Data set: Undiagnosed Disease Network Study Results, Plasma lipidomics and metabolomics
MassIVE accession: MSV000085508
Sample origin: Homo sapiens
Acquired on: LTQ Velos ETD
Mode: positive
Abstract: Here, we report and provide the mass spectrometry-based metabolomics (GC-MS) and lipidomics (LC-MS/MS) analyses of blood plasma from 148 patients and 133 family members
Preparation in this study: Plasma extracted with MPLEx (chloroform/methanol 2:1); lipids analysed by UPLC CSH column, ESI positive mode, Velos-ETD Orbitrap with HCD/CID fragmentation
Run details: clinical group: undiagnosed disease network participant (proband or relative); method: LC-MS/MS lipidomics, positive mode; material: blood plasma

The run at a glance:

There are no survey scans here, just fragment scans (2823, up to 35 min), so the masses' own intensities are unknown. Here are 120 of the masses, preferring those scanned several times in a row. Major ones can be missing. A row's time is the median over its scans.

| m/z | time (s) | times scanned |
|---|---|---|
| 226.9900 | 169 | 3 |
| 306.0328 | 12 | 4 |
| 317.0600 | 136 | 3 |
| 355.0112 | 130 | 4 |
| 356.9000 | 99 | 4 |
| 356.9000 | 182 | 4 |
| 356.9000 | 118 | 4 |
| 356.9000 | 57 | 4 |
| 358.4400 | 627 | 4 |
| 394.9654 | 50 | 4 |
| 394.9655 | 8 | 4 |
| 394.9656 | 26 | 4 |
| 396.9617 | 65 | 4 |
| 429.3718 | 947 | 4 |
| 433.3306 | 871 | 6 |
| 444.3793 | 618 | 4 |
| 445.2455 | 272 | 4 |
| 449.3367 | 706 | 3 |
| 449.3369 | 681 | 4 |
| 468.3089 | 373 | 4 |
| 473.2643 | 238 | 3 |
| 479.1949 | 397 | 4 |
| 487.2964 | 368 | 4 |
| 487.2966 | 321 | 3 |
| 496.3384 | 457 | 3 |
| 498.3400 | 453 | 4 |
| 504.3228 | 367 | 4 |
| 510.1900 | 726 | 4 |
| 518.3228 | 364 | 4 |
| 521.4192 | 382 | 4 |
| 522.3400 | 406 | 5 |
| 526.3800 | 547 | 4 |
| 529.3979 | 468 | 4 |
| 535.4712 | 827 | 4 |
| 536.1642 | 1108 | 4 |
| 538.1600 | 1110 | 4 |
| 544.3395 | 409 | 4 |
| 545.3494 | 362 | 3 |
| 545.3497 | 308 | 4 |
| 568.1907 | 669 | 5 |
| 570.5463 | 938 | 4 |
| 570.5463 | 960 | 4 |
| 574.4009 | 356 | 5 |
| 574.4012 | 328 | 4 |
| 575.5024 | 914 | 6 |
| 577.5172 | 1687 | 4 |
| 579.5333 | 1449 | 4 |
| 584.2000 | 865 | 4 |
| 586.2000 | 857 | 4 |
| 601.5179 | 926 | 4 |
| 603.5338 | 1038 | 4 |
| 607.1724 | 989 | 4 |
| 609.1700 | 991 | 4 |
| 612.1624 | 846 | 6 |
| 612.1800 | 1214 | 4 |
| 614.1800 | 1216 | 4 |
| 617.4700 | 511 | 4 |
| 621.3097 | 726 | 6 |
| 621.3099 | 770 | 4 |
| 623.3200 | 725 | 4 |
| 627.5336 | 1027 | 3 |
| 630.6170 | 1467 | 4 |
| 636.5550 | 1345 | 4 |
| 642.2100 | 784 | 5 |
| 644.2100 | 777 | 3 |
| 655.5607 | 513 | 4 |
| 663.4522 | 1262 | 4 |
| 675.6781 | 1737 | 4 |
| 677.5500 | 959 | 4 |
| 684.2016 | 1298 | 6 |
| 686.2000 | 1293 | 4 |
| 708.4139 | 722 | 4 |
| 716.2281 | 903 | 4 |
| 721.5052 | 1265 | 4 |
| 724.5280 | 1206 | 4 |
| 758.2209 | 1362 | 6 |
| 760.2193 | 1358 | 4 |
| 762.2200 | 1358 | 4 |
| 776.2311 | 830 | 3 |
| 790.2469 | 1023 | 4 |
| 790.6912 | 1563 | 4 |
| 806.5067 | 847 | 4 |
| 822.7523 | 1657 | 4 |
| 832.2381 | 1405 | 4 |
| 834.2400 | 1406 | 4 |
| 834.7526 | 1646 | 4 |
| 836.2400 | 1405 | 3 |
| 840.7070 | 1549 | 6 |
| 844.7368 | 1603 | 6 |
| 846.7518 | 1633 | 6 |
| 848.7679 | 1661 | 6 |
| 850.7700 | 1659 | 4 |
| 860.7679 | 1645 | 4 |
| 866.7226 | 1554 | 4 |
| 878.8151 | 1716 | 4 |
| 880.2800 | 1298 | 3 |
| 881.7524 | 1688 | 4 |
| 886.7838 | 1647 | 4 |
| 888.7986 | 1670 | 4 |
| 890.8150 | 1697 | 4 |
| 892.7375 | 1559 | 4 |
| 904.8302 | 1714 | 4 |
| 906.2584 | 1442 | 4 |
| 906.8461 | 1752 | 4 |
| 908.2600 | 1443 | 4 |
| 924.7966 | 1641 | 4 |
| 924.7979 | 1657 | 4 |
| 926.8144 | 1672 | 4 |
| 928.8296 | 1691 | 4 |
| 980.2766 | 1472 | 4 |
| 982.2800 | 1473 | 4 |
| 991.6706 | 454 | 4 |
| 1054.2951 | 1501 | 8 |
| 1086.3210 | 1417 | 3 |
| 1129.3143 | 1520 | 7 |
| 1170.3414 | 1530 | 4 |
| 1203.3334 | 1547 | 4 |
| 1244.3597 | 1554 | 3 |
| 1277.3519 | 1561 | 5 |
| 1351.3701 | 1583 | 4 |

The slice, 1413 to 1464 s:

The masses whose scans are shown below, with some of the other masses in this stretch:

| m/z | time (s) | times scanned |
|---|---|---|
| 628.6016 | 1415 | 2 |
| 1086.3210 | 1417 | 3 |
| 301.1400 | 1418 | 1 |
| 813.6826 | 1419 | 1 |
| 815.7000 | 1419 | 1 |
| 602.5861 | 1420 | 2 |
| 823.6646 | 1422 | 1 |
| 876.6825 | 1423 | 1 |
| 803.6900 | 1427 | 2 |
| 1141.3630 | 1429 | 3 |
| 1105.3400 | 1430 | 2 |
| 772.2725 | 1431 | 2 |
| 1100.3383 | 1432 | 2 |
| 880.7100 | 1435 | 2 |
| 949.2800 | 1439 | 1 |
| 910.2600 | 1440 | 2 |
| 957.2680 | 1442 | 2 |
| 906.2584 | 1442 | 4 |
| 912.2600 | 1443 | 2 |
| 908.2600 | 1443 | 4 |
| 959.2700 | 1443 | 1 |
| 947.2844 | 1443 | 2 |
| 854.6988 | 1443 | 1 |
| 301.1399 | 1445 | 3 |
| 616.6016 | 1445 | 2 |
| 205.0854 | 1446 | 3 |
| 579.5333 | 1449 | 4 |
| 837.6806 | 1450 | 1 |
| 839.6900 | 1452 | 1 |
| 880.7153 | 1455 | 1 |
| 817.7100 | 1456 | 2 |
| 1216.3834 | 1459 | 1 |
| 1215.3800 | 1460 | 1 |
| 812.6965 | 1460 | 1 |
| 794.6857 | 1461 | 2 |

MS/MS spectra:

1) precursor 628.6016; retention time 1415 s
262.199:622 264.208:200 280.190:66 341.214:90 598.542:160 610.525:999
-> Composition C42H78NO2+; not identified further. A better scan would help confirm this. Much of the strong signal is not assigned to this ion.

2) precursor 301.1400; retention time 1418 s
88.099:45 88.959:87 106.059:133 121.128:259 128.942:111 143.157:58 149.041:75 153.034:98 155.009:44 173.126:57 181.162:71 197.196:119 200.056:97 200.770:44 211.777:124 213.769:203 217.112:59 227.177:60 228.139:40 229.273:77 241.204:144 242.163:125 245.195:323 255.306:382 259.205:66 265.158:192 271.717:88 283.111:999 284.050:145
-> Composition C16H22NaO4+; not identified further. This ion alone may not settle the call. Much of the strong signal is not assigned to this ion.

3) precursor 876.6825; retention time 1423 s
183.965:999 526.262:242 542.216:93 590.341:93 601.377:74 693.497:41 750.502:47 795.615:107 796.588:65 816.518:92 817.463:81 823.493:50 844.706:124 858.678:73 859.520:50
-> Likely the lipid PC O-44:6 (C52H94NO7P, [M+H]+). A better scan would help confirm this. Confidence 0.79.
Peaks:
  183.965 = C2H3NO7P+
  795.615 = C46H86NO7P+•

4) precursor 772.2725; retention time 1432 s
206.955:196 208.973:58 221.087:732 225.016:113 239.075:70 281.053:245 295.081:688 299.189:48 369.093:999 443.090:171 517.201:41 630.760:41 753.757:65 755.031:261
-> Reads as siloxane background ion. A better scan would help confirm this. Confidence 0.93.

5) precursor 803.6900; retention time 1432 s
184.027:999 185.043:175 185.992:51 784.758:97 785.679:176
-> Best ion formula, uncertain: C46H94N2O6P+. What was isolated is the M+2 isotope of that ion.

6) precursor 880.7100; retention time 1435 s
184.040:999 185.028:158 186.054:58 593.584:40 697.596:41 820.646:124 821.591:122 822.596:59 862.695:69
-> [M+H]+ of PC O-44:4, C52H98NO7P. A better scan would help confirm this. Confidence 0.93.
Peaks:
  184.040 = C11H6NO2+
  186.054 = C11H8NO2+

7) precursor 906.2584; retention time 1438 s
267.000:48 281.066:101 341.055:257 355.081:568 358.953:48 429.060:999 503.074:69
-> Reads as siloxane background ion. A better scan would help confirm this. Confidence 0.93.

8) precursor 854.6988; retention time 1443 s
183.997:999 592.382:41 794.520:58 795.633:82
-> Best ion formula, uncertain: C50H97NO7P+. Much of the strong signal is not assigned to this ion.

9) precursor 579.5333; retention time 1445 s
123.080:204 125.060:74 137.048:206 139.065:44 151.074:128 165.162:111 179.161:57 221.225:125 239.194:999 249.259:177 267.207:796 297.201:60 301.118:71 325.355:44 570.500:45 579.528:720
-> Low-mass fragments fit 125.060 C7H9O2+, 123.080 C8H11O+. Formula: undetermined. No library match.

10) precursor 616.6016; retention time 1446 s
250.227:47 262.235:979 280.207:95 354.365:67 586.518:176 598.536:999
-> Composition C41H78NO2+; not identified further. A better scan would help confirm this. Much of the strong signal is not assigned to this ion.

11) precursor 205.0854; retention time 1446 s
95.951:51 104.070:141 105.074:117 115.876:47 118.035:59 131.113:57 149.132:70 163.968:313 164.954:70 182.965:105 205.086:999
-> Formula: undetermined. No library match.

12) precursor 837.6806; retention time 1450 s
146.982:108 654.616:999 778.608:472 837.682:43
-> Likely the lipid SM 42:1;O2 (C47H95N2O6P, [M+Na]+). Confidence 0.83.
Peaks:
  146.982 = C2H5NaO4P+
  778.608 = C44H86NNaO6P+ (loss of C3H9N)
  837.682 = C47H95N2NaO6P+ (precursor)

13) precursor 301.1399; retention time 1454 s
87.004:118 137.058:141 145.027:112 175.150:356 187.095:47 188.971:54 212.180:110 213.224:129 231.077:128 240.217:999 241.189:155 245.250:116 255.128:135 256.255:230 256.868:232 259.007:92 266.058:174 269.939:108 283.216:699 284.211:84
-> Composition C16H22NaO4+; not identified further. This ion alone may not settle the call. Much of the strong signal is not assigned to this ion.

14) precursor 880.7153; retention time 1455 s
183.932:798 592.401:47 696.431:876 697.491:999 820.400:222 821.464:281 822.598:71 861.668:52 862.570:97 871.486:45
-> Best ion formula, uncertain: C52H99NO7P+. A better scan would help confirm this. Much of the strong signal is not assigned to this ion.

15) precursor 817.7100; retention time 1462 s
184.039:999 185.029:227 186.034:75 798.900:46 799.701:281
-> Best ion formula, uncertain: C47H98N2O6P+. A better scan would help confirm this.

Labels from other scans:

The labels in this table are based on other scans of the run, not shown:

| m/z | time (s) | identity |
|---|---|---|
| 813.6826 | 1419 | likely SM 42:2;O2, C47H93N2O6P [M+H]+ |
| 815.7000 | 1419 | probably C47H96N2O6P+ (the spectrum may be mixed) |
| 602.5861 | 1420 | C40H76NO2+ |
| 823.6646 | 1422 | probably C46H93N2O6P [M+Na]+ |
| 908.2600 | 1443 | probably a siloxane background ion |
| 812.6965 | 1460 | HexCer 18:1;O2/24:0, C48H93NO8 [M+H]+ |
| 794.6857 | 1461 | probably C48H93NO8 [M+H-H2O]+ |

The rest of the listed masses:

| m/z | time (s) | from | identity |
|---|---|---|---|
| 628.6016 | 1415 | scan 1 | probably C42H78NO2+ (the spectrum may be mixed) |
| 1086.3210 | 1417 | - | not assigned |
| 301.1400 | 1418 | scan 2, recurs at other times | probably C16H22NaO4+ (the spectrum may be mixed) (perhaps background, or a peak's tail) |
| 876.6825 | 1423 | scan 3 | likely PC O-44:6, C52H94NO7P [M+H]+ |
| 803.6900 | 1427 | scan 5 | perhaps an isotope peak of C46H94N2O6P+ |
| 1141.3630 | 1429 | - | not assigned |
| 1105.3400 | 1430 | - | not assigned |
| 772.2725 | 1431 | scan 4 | probably a siloxane background ion |
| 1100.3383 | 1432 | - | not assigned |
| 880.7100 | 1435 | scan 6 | likely PC O-44:4, C52H98NO7P [M+H]+ |
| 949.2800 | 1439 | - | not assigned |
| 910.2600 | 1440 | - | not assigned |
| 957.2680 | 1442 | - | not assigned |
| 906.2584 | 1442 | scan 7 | probably a siloxane background ion |
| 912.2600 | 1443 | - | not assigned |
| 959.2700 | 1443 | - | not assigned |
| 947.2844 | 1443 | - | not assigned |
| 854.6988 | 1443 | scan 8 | tentatively C50H97NO7P+ (the spectrum may be mixed) |
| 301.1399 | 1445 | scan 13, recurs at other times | probably C16H22NaO4+ (the spectrum may be mixed) (perhaps background, or a peak's tail) |
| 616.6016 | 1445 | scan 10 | probably C41H78NO2+ (the spectrum may be mixed) |
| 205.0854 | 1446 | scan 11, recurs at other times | not assigned (perhaps background, or a peak's tail) |
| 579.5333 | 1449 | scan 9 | not assigned |
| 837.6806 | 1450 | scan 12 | likely SM 42:1;O2, C47H95N2O6P [M+Na]+ |
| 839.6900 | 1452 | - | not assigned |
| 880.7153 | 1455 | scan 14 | tentatively C52H99NO7P+ (the spectrum may be mixed) |
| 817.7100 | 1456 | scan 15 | tentatively C47H98N2O6P+ |
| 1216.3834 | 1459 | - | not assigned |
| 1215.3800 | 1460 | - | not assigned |